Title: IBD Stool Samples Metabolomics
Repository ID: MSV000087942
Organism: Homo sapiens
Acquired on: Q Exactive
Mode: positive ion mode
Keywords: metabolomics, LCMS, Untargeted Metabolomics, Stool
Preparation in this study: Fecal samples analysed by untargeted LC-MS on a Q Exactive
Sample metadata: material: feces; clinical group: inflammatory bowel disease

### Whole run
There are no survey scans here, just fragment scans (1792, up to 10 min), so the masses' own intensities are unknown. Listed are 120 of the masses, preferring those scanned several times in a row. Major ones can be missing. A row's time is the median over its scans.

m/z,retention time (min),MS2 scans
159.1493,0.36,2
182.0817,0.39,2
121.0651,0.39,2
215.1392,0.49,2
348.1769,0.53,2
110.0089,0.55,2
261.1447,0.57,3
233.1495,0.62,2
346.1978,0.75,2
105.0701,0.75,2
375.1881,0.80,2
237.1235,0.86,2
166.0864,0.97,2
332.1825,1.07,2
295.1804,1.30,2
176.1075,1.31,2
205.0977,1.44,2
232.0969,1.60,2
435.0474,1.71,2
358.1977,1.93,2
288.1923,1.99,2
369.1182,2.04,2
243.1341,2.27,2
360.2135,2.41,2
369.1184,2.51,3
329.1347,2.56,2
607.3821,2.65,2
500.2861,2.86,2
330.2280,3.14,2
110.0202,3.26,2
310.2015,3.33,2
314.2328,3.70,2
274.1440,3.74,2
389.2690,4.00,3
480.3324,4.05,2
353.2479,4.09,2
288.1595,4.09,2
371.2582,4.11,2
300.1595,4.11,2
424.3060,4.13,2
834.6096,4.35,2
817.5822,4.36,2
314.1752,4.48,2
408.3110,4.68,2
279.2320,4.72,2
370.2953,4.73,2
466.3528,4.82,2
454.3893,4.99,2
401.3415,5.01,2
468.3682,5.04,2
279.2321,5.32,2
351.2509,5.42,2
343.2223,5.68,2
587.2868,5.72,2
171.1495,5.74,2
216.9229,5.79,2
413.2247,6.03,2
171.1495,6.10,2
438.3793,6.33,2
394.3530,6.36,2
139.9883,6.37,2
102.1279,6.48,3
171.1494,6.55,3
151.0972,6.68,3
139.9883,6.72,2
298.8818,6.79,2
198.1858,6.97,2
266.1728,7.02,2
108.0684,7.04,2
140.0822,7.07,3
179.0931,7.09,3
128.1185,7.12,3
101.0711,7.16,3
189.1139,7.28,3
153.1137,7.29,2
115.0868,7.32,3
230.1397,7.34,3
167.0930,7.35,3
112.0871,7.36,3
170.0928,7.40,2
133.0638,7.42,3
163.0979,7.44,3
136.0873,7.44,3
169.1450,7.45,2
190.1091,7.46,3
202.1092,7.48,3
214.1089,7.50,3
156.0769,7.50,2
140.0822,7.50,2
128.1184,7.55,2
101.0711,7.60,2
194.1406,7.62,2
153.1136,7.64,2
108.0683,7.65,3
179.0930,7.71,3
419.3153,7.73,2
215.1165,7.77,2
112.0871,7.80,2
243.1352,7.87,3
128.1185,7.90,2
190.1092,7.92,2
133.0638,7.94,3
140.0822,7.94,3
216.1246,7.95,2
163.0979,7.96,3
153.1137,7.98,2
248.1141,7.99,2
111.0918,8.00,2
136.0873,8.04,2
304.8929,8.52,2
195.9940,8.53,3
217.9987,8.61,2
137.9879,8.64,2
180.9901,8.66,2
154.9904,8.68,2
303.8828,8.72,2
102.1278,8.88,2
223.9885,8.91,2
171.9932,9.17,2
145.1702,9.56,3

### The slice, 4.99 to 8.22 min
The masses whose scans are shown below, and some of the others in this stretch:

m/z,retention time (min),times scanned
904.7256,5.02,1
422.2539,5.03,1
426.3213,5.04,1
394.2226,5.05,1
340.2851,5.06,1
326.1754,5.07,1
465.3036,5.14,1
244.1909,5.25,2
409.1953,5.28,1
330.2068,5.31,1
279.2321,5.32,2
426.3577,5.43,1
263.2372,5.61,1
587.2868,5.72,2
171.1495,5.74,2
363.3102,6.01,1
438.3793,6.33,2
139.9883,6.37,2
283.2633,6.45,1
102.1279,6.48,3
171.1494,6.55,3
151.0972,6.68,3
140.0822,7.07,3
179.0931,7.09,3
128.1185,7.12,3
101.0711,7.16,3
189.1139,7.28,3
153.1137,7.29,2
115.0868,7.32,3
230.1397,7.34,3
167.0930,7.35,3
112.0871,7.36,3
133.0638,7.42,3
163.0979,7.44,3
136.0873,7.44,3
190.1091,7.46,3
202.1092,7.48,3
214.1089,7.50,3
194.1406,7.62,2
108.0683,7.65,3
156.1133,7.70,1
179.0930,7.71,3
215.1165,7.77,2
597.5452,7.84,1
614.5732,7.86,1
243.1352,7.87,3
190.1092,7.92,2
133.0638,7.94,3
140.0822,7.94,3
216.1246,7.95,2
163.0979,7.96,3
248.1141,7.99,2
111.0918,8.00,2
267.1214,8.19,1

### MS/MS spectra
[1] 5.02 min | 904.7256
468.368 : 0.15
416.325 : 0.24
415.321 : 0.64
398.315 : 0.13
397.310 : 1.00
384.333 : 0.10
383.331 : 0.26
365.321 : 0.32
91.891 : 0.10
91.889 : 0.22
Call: Unknown.

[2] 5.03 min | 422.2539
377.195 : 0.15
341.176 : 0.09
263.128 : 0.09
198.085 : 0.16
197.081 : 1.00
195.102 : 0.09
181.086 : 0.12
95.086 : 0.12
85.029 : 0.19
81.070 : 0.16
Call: Ion formula C23H36NO6+; adduct and structure open. Estimated probability 0.91.
Fragment ions: 81.070 C6H9+; 85.029 C4H5O2+; 95.086 C7H11+; 181.086 C10H13O3+; 195.102 C11H15O3+; 197.081 C10H13O4+; 263.128 C15H19O4+; 341.176 C21H25O4+; 377.195 C21H29O6+ loss of C2H7N

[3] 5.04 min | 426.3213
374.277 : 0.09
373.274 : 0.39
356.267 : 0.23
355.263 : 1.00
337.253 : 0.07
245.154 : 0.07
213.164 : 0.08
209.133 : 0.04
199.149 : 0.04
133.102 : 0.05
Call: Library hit: cholic acid; C24H40O5; [M+NH4]+; CC(CCC(=O)O)C1CCC2C3C(O)CC4CC(O)CCC4(C)C3CC(O)C12C. Class: Lipids and lipid-like molecules > Steroids and steroid derivatives.
Fragment ions: 133.102 C10H13+; 199.149 C15H19+; 209.133 C16H17+; 213.164 C16H21+; 337.253 C24H33O+; 355.263 C24H35O2+; 373.274 C24H37O3+ loss of 2 H2O + NH3

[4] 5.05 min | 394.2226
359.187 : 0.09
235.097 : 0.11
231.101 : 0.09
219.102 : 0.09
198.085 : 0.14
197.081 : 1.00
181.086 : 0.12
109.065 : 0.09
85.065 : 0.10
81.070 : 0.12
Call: Ion formula probably C21H32NO6+. Estimated probability 0.79.
Fragment ions: 81.070 C6H9+; 85.065 C5H9O+; 109.065 C7H9O+; 181.086 C10H13O3+; 197.081 C10H13O4+; 219.102 C13H15O3+; 231.101 C14H15O3+; 235.097 C13H15O4+; 359.187 C21H27O5+ loss of H2O + NH3

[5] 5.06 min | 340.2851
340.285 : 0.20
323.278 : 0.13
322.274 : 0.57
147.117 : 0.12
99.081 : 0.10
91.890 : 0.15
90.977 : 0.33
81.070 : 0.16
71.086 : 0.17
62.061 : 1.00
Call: C20H38NO3+; most likely C20H37NO3 as [M+H]+. No structure assigned. Estimated probability 0.95. Class: Organonitrogen compounds.
Fragment ions: 62.061 C2H8NO+; 71.086 C5H11+; 81.070 C6H9+; 99.081 C6H11O+; 147.117 C11H15+; 322.274 C20H36NO2+ loss of H2O; 340.285 C20H38NO3+ precursor

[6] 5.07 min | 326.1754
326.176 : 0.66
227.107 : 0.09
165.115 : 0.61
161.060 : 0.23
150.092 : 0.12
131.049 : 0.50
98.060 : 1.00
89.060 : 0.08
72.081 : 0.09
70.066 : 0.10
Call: Ion formula C20H24NO3+; adduct and structure open. Estimated probability 1.00.
Fragment ions: 70.066 C4H8N+; 72.081 C4H10N+; 98.060 C5H8NO+; 131.049 C9H7O+; 150.092 C9H12NO+; 161.060 C10H9O2+; 165.115 C10H15NO+•; 227.107 C15H15O2+ loss of C5H9NO; 326.176 C20H24NO3+ precursor

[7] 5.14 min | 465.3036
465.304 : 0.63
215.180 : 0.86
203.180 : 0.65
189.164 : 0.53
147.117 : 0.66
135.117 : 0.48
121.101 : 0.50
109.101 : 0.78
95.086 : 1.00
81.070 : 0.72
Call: C27H45O4S+; most likely C27H48O6S as [M+H-2H2O]+. No structure assigned. Estimated probability 0.89. Class: Steroids and steroid derivatives.
Chance of each structure: CC(CCCC(C)C1CCC2C3C(O)CC4CC(O)CCC4(C)C3CCC12C)COS(=O)(=O)O as [M+H-2H2O]+ (in silico) (10%); CC(C)=CCCC(C)C1CCC2C3CC=C4CC(OS(=O)(=O)O)CCC4(C)C3CCC12C as [M+H]+ (7%); CC(C)C(CCC(C)C1CCC2C3C(O)CC4CC(O)CCC4(C)C3CCC12C)OS(=O)(=O)O as [M+H-2H2O]+ (5%); not listed (78%)
Fragment ions: 81.070 C6H9+; 95.086 C7H11+; 109.101 C8H13+; 121.101 C9H13+; 135.117 C10H15+; 147.117 C11H15+; 189.164 C14H21+; 203.180 C15H23+; 215.180 C16H23+; 465.304 C27H45O4S+ precursor

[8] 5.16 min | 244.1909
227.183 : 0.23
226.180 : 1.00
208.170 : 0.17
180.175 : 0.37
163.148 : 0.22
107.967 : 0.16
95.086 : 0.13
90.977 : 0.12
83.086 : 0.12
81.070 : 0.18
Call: C13H26NO3+; most likely C13H25NO3 as [M+H]+. No structure assigned. Estimated probability 0.93. Class: Fatty Acyls.
Chance of each structure for C13H25NO3 [M+H]+: 13-amino-13-oxotridecanoic acid, NC(=O)CCCCCCCCCCCC(=O)O (in silico) (21%); not listed (79%)
Fragment ions: 81.070 C6H9+; 83.086 C6H11+; 95.086 C7H11+; 163.148 C12H19+; 180.175 C12H22N+ loss of CH2O2 + H2O; 208.170 C13H22NO+ loss of 2 H2O; 226.180 C13H24NO2+ loss of H2O

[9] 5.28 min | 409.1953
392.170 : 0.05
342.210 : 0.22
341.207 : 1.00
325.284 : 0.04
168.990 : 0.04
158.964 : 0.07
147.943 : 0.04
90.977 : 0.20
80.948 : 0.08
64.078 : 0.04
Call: Formula candidates: C24H29N2O2S+ 0.46.

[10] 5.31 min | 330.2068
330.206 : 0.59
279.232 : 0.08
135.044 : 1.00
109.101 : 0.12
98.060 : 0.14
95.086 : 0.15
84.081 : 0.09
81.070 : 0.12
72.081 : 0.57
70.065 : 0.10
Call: C20H28NO3+; most likely C20H27NO3 as [M+H]+. No structure assigned. Estimated probability 0.96.
Chance of each structure for C20H27NO3 [M+H]+: Piperamide-C9:1, O=C(CCCCCCC=Cc1ccc2c(c1)OCO2)N1CCCC1 (47%); CC(C)CNC(=O)C=CCCCC=CCc1ccc2c(c1)OCO2 (3%); not listed (50%)
Fragment ions: 70.065 C4H8N+; 72.081 C4H10N+; 81.070 C6H9+; 84.081 C5H10N+; 95.086 C7H11+; 98.060 C5H8NO+; 109.101 C8H13+; 135.044 C8H7O2+; 330.206 C20H28NO3+ precursor

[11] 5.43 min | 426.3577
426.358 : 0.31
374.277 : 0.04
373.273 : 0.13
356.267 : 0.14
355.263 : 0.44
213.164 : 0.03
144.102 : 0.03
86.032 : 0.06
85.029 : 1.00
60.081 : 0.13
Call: Level 3: CAR 18:1 | C25H47NO4 | [M+H]+. The chain is known only by its carbons and double bonds.
Fragment ions: 60.081 C3H10N+; 85.029 C4H5O2+; 426.358 C25H48NO4+ precursor

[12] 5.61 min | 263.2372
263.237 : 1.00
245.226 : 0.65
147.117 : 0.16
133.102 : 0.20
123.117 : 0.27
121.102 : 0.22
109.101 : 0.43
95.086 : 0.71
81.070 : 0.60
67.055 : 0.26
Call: Ion formula C18H31O+; adduct and structure open. Estimated probability 1.00.
Fragment ions: 67.055 C5H7+; 81.070 C6H9+; 95.086 C7H11+; 109.101 C8H13+; 121.102 C9H13+; 123.117 C9H15+; 133.102 C10H13+; 147.117 C11H15+; 245.226 C18H29+ loss of H2O; 263.237 C18H31O+ precursor

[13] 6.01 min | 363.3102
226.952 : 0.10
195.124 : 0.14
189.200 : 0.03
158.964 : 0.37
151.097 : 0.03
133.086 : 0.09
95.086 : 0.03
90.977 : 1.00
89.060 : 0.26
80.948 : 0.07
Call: Ion formula probably C20H43O5+. Much of the strong signal is not assigned to this ion.

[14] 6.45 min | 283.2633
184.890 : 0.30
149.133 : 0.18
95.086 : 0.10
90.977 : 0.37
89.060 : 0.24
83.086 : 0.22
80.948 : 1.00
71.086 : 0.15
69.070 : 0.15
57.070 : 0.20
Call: Ion formula C18H35O2+; adduct and structure open. Much of the strong signal is not assigned to this ion.

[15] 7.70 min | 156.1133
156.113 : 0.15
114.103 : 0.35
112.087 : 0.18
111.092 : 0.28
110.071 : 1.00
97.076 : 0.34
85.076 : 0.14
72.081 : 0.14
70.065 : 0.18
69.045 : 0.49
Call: C7H14N3O+; most likely C7H13N3O as [M+H]+. No structure assigned. Estimated probability 0.84.
Fragment ions: 69.045 C3H5N2+ loss of C4H9NO; 70.065 C4H8N+ loss of C3H6N2O; 72.081 C4H10N+ loss of C3H4N2O; 85.076 C4H9N2+ loss of C3H5NO; 97.076 C5H9N2+ loss of C2H5NO; 110.071 C5H8N3+ loss of C2H6O; 111.092 C6H11N2+ loss of CH3NO; 112.087 C5H10N3+ loss of C2H4O; 114.103 C5H12N3+ loss of C2H2O; 156.113 C7H14N3O+ precursor

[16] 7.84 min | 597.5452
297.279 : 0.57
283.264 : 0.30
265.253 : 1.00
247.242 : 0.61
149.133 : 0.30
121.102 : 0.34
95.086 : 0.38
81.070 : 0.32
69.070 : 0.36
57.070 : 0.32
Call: C37H73O5+; most likely C37H72O5 as [M+H]+. No structure assigned. Estimated probability 0.86.
Chance of each structure for C37H72O5 [M+H]+: (18-methoxy-18-oxooctadecan-7-yl) 12-hydroxyoctadecanoate, CCCCCCC(O)CCCCCCCCCCC(=O)OC(CCCCCC)CCCCCCCCCCC(=O)OC (26%); not listed (74%)
Fragment ions: 57.070 C4H9+; 69.070 C5H9+; 81.070 C6H9+; 95.086 C7H11+; 121.102 C9H13+; 149.133 C11H17+; 247.242 C18H31+; 265.253 C18H33O+; 283.264 C18H35O2+; 297.279 C19H37O2+

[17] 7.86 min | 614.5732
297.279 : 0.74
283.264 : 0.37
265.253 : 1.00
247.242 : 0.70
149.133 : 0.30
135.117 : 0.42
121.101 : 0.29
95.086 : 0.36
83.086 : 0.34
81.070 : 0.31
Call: Comes out with scan 16, and the two masses fit one molecule, C37H72O5, as [M+H]+ there and [M+NH4]+ here. Tentatively (18-methoxy-18-oxooctadecan-7-yl) 12-hydroxyoctadecanoate, CCCCCCC(O)CCCCCCCCCCC(=O)OC(CCCCCC)CCCCCCCCCCC(=O)OC or a related isomer (C37H72O5, [M+NH4]+). Estimated probability 0.52. Class: Fatty Acyls.
Chance of each structure for C37H72O5 [M+NH4]+: (18-methoxy-18-oxooctadecan-7-yl) 12-hydroxyoctadecanoate, CCCCCCC(O)CCCCCCCCCCC(=O)OC(CCCCCC)CCCCCCCCCCC(=O)OC (20%); not listed (80%)
Fragment ions: 81.070 C6H9+; 83.086 C6H11+; 95.086 C7H11+; 121.101 C9H13+; 135.117 C10H15+; 149.133 C11H17+; 247.242 C18H31+; 265.253 C18H33O+; 283.264 C18H35O2+; 297.279 C19H37O2+

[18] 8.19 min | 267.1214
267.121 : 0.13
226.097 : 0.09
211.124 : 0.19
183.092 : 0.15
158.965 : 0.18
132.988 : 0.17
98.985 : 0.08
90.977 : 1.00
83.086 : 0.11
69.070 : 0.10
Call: Fragments with one fitting formula: 83.086 C6H11+, 69.070 C5H9+.

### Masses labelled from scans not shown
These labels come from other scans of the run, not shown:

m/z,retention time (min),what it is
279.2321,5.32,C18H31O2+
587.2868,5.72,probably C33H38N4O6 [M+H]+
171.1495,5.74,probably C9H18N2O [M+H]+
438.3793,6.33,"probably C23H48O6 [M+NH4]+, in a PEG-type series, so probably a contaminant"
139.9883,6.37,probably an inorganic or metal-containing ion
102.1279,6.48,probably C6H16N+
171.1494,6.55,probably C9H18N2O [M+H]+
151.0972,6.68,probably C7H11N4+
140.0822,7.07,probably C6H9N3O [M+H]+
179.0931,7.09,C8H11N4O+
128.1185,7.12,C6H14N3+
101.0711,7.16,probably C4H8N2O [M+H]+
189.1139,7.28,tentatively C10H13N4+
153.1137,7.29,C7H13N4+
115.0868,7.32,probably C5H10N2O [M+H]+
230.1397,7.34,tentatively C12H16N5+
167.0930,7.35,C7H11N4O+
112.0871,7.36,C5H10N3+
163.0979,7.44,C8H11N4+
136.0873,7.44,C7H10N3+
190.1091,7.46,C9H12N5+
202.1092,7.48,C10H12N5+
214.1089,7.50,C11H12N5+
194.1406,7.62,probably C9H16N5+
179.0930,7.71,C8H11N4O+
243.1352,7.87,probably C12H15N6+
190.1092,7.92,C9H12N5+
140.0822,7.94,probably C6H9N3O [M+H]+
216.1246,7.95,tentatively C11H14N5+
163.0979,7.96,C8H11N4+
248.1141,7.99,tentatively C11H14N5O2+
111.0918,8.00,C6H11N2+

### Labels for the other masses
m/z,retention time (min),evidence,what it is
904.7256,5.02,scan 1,unknown
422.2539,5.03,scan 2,C23H36NO6+
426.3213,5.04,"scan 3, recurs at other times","putatively cholic acid, C24H40O5 [M+NH4]+ (perhaps background, or a peak's tail)"
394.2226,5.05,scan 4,tentatively C21H32NO6+
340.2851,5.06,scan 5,probably C20H37NO3 [M+H]+
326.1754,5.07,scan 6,C20H24NO3+
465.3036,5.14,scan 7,probably C27H48O6S [M+H-2H2O]+
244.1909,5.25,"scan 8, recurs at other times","probably C13H25NO3 [M+H]+ (perhaps background, or a peak's tail)"
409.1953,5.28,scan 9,unknown
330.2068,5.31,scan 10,probably C20H27NO3 [M+H]+
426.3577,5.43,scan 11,"CAR 18:1, C25H47NO4 [M+H]+"
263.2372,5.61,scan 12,C18H31O+
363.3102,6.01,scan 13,tentatively C20H43O5+ (the spectrum may be mixed)
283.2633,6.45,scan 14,probably C18H35O2+ (the spectrum may be mixed)
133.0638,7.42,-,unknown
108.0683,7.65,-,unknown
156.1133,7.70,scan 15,probably C7H13N3O [M+H]+
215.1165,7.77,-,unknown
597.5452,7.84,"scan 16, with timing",probably [M+H]+ of the molecule that gives 614.5732 (C37H72O5)
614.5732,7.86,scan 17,"tentatively (18-methoxy-18-oxooctadecan-7-yl) 12-hydroxyoctadecanoate or an isomer, C37H72O5 [M+NH4]+"
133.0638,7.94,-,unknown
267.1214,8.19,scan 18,unknown

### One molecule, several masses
- At 7.86 min, 2 masses probably come from one molecule, tentatively (18-methoxy-18-oxooctadecan-7-yl) 12-hydroxyoctadecanoate or an isomer (C37H72O5): 614.5732 [M+NH4]+ and 597.5452 [M+H]+.